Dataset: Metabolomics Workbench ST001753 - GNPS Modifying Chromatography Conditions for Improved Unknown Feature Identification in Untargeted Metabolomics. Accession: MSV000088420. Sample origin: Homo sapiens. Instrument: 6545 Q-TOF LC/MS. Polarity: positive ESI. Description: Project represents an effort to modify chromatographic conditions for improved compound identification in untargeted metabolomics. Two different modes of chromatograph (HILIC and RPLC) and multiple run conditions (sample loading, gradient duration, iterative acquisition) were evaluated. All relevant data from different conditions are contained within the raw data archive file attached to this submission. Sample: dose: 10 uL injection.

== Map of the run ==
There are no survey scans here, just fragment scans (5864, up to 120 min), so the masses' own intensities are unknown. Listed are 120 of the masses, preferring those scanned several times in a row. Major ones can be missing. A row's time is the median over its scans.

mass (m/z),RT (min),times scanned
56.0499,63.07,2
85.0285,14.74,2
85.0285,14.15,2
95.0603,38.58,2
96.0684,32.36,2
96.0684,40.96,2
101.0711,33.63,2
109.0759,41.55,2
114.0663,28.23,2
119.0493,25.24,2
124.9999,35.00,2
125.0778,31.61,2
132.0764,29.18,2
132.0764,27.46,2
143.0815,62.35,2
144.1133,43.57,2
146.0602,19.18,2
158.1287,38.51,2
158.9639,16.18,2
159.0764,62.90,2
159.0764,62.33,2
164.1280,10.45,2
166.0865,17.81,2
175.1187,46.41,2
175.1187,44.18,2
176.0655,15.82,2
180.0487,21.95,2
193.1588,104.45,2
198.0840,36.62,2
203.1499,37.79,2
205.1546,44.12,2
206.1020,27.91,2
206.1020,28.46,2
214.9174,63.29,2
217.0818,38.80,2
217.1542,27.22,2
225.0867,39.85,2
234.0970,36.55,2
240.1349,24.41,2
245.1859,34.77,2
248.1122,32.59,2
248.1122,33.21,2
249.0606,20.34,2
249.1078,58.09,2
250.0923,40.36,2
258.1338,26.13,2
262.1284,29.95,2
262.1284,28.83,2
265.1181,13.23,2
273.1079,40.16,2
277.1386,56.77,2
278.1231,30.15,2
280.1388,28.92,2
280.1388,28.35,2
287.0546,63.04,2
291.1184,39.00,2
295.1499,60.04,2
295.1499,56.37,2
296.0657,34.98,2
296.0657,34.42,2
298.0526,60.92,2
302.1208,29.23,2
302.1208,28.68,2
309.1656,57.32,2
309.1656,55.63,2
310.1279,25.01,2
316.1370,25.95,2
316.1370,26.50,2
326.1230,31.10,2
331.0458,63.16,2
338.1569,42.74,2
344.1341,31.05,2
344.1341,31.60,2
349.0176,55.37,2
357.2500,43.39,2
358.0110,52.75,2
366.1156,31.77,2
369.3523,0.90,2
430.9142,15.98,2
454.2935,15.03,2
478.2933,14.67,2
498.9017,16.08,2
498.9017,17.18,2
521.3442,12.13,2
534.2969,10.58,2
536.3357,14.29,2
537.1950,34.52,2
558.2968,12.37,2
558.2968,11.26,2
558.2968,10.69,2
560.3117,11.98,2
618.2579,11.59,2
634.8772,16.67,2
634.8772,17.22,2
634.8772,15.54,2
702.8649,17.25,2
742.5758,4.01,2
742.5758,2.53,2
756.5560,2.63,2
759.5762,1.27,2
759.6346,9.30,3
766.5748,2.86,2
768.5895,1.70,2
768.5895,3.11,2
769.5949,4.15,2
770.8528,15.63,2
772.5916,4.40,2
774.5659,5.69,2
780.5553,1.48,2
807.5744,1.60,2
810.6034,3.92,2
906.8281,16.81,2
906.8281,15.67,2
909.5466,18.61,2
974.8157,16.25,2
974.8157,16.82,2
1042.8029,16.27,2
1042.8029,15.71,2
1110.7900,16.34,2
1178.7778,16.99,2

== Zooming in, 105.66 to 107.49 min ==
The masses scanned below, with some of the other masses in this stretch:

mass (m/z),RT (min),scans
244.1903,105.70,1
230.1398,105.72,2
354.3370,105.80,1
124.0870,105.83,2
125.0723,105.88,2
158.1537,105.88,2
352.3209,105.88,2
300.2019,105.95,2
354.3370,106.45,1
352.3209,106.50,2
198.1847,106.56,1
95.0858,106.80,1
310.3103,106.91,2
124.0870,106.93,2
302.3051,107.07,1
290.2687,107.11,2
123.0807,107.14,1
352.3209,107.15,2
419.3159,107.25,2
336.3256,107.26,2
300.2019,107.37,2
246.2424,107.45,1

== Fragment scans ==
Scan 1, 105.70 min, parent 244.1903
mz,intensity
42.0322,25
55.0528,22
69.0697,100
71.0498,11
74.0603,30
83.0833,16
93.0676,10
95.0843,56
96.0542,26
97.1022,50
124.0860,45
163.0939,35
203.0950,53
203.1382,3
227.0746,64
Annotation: Best ion formula, uncertain: C13H26NO3+.

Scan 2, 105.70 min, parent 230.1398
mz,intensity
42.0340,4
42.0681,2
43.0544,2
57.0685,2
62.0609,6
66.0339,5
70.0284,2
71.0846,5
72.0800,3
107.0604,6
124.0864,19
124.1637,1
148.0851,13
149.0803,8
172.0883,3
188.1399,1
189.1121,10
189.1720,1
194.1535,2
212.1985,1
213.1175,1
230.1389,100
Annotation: Ion formula C12H16N5+; adduct and structure open. This scan alone may not settle the call.

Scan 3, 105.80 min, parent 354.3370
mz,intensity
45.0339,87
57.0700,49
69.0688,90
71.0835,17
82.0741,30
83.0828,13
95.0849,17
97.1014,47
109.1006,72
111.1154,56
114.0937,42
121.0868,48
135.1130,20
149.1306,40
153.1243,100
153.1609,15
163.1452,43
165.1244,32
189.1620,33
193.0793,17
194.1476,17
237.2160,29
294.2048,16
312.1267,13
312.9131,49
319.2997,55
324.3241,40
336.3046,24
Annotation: Precursor loses H2O + NH3 to 319.2997. Small ions: 109.1006 C8H13+, 97.1014 C7H13+, 95.0849 C7H11+, 57.0700 C4H9+, 45.0339 C2H5O+.

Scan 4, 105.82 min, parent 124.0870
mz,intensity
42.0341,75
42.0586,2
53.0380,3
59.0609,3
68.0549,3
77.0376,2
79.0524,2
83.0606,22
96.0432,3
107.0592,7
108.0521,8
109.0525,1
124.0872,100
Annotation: Ion C6H10N3+, likely [M+H]+ of C6H9N3; structure open.
Structure candidates for C6H9N3 [M+H]+, most likely first:
2,4,6-trimethyl-1,3,5-triazine, Cc1nc(C)nc(C)n1 0.16
none of these 0.84
Annotated peaks:
124.0872 precursor
83.0606 C4H7N2+ (loss of C2H3N)
53.0380 C4H5+ (loss of C2H5N3)
42.0341 C2H4N+ (loss of C4H6N2)

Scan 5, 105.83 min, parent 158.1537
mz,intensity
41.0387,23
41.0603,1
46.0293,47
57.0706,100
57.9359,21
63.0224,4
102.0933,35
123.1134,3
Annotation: Ion C9H20NO+, likely [M+H]+ of C9H19NO; structure open.
Annotated peaks:
57.0706 C4H9+
46.0293 CH4NO+
41.0387 C3H5+

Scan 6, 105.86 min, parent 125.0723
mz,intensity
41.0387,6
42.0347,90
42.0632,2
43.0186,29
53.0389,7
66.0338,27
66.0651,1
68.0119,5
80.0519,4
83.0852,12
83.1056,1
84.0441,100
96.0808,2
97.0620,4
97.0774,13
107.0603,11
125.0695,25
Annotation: Precursor loses H2O to 107.0603, CO to 97.0774. Small ions: 107.0603 C6H7N2+, 84.0441 C4H6NO+, 66.0338 C4H4N+, 53.0389 C4H5+, 43.0186 C2H3O+, 42.0347 C2H4N+, 41.0387 C3H5+. Often a marker: 84.0441 (glutamate or glutamine fragment); isomers are possible.

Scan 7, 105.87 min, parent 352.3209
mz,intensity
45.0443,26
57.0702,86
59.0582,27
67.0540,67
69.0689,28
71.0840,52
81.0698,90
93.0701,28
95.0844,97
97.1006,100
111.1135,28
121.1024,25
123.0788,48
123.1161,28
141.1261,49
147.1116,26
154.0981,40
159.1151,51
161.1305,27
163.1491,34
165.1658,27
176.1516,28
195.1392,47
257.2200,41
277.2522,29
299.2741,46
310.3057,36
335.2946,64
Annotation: Ion formula C22H42NO2+; adduct and structure open.

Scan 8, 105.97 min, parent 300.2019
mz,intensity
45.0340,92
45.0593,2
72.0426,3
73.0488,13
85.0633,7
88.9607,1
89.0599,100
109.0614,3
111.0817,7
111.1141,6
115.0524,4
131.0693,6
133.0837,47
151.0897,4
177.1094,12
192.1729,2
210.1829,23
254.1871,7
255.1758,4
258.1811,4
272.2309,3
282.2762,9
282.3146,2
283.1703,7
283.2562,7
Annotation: [M+NH4]+ of C12H26O7, probably Hexaethylene glycol, OCCOCCOCCOCCOCCOCCO.
Structure candidates for C12H26O7 [M+NH4]+, most likely first:
Hexaethylene glycol, OCCOCCOCCOCCOCCOCCO 0.87
none of these 0.13
Annotated peaks:
131.0693 C6H11O3+
89.0599 C4H9O2+
45.0340 C2H5O+

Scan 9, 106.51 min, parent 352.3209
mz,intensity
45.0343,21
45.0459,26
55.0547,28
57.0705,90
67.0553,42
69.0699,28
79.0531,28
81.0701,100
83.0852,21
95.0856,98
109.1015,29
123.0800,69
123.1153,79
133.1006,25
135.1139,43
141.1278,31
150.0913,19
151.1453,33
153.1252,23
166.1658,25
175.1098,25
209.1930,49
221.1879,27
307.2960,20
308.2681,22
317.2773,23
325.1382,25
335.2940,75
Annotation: Ion formula C22H42NO2+; adduct and structure open.
Annotated peaks:
335.2940 C22H39O2+ (loss of NH3)
150.0913 C9H12NO+
141.1278 C9H17O+
133.1006 C10H13+
123.0800 C8H11O+
109.1015 C8H13+
95.0856 C7H11+
83.0852 C6H11+
81.0701 C6H9+
69.0699 C5H9+
57.0705 C4H9+
55.0547 C4H7+
45.0343 C2H5O+

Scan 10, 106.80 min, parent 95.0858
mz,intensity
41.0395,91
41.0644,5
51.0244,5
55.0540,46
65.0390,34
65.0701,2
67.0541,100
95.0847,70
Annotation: Ion formula C7H11+; adduct and structure open.
Annotated peaks:
95.0847 precursor
67.0541 C5H7+ (loss of C2H4)
65.0390 C5H5+ (loss of C2H6)
55.0540 C4H7+ (loss of C3H4)
41.0395 C3H5+ (loss of C4H6)

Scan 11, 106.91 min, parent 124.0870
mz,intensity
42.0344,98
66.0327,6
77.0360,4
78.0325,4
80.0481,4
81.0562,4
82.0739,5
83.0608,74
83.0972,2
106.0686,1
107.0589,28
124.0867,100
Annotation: Ion formula C6H10N3+; adduct and structure open. This scan alone may not settle the call.
Annotated peaks:
124.0867 precursor
83.0608 C4H7N2+ (loss of C2H3N)
42.0344 C2H4N+ (loss of C4H6N2)

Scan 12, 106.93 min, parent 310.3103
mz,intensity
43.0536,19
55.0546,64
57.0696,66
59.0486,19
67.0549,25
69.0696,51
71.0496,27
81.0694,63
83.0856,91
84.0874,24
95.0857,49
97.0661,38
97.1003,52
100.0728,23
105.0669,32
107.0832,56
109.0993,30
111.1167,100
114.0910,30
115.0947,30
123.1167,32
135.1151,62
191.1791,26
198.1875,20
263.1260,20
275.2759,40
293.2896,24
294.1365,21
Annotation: Ion formula C20H40NO+; adduct and structure open.
Annotated peaks:
123.1167 C9H15+
114.0910 C6H12NO+
111.1167 C8H15+
97.1003 C7H13+
95.0857 C7H11+
83.0856 C6H11+
81.0694 C6H9+
71.0496 C4H7O+
69.0696 C5H9+
67.0549 C5H7+
59.0486 C3H7O+
57.0696 C4H9+
55.0546 C4H7+
43.0536 C3H7+

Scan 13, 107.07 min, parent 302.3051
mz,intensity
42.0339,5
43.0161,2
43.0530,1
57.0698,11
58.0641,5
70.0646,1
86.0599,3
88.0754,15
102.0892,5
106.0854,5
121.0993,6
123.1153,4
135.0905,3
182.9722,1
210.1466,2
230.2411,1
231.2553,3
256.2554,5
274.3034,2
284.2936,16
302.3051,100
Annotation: Ion formula C18H40NO2+; adduct and structure open.
Annotated peaks:
302.3051 precursor
284.2936 C18H38NO+ (loss of H2O)
106.0854 C4H12NO2+
88.0754 C4H10NO+
86.0599 C4H8NO+
70.0646 C4H8N+
58.0641 C3H8N+
57.0698 C4H9+
42.0339 C2H4N+

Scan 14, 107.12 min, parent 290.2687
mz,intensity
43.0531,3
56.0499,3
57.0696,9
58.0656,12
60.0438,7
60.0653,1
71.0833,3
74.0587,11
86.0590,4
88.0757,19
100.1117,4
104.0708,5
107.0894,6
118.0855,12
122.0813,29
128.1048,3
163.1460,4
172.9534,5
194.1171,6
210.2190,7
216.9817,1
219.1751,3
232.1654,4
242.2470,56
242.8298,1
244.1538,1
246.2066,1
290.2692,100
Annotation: Best ion formula, uncertain: C16H36NO3+.
Annotated peaks:
290.2692 precursor
242.2470 C15H32NO+ (loss of CH4O2)
122.0813 C4H12NO3+
118.0855 C5H12NO2+
104.0708 C4H10NO2+
100.1117 C6H14N+
88.0757 C4H10NO+
86.0590 C4H8NO+
60.0438 C2H6NO+
58.0656 C3H8N+
57.0696 C4H9+
56.0499 C3H6N+

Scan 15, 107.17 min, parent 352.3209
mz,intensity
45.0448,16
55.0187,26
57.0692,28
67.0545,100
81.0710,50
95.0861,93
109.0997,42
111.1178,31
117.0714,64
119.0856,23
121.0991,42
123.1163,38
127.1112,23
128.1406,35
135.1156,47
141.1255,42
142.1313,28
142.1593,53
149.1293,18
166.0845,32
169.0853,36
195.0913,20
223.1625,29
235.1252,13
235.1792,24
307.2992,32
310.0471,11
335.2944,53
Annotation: Ion formula C22H42NO2+; adduct and structure open.

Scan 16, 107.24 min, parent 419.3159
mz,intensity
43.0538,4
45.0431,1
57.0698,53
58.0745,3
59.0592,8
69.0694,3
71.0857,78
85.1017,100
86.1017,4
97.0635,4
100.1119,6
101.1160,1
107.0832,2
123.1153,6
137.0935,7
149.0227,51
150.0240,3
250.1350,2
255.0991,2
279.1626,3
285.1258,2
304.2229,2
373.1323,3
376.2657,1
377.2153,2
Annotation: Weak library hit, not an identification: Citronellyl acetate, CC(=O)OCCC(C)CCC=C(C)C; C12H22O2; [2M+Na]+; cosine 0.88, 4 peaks. Formula candidates: C26H43O4+ 0.82. Top candidate: [M+H]+ of C26H42O4. Assuming C26H43O4+: assigned product ions: 149.0227 C8H5O3+, 85.1017 C6H13+, 71.0857 C5H11+, 57.0698 C4H9+.

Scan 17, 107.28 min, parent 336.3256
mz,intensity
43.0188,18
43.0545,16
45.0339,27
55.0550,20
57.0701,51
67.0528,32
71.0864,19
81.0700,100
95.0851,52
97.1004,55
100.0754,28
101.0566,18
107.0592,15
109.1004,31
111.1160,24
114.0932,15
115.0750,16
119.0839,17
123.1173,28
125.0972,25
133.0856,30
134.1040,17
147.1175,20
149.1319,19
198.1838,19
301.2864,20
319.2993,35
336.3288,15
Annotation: Tentatively the lipid FA 22:2 amide (C22H41NO, [M+H]+).
Annotated peaks:
336.3288 precursor
319.2993 C22H39O+ (loss of NH3)
149.1319 C11H17+
147.1175 C11H15+
123.1173 C9H15+
111.1160 C8H15+
109.1004 C8H13+
100.0754 C5H10NO+
97.1004 C7H13+
95.0851 C7H11+
81.0700 C6H9+
71.0864 C5H11+
57.0701 C4H9+
55.0550 C4H7+
45.0339 C2H5O+
43.0545 C3H7+

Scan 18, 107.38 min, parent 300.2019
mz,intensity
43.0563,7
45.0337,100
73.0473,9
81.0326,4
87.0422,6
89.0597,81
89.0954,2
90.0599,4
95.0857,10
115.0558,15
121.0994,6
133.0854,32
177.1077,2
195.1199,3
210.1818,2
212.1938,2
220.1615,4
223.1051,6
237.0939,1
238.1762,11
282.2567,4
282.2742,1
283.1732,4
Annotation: [M+NH4]+ of C12H26O7, probably Hexaethylene glycol, OCCOCCOCCOCCOCCOCCO.
Structure candidates for C12H26O7 [M+NH4]+, most likely first:
Hexaethylene glycol, OCCOCCOCCOCCOCCOCCO 0.88
none of these 0.12
Annotated peaks:
133.0854 C6H13O3+
95.0857 C7H11+
89.0597 C4H9O2+
45.0337 C2H5O+

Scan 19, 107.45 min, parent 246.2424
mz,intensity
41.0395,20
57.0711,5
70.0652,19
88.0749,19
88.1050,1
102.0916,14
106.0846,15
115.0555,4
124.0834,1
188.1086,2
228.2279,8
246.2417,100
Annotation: Ion formula C14H32NO2+; adduct and structure open. This scan alone may not settle the call.
Annotated peaks:
246.2417 precursor
102.0916 C5H12NO+
88.0749 C4H10NO+
70.0652 C4H8N+
41.0395 C3H5+

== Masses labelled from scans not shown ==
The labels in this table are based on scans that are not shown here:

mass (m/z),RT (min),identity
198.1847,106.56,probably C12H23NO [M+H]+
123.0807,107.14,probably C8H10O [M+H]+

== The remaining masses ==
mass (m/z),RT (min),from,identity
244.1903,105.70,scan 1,tentatively C13H26NO3+
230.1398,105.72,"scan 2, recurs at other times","probably C12H16N5+ (perhaps background, or a peak's tail)"
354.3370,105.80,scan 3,unknown
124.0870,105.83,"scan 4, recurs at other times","probably C6H9N3 [M+H]+ (perhaps background, or a peak's tail)"
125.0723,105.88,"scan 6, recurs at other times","unknown (perhaps background, or a peak's tail)"
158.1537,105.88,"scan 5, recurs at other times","probably C9H19NO [M+H]+ (perhaps background, or a peak's tail)"
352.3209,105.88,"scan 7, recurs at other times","probably C22H42NO2+ (perhaps background, or a peak's tail)"
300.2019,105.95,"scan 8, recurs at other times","likely Hexaethylene glycol, C12H26O7 [M+NH4]+, usually a lab contaminant (perhaps background, or a peak's tail)"
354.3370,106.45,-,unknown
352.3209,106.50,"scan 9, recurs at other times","C22H42NO2+ (perhaps background, or a peak's tail)"
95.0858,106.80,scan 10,C7H11+
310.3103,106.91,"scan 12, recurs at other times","C20H40NO+ (perhaps background, or a peak's tail)"
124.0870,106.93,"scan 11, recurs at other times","probably C6H10N3+ (perhaps background, or a peak's tail)"
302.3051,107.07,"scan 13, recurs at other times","C18H40NO2+ (perhaps background, or a peak's tail)"
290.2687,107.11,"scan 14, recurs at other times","tentatively C16H36NO3+ (perhaps background, or a peak's tail)"
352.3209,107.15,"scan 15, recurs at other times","probably C22H42NO2+ (perhaps background, or a peak's tail)"
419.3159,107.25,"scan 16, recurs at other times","unknown (perhaps background, or a peak's tail)"
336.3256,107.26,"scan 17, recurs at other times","tentatively FA 22:2 amide, C22H41NO [M+H]+, usually a lab contaminant (perhaps background, or a peak's tail)"
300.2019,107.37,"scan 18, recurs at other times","likely Hexaethylene glycol, C12H26O7 [M+NH4]+, usually a lab contaminant (perhaps background, or a peak's tail)"
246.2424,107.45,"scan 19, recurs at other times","probably C14H32NO2+ (perhaps background, or a peak's tail)"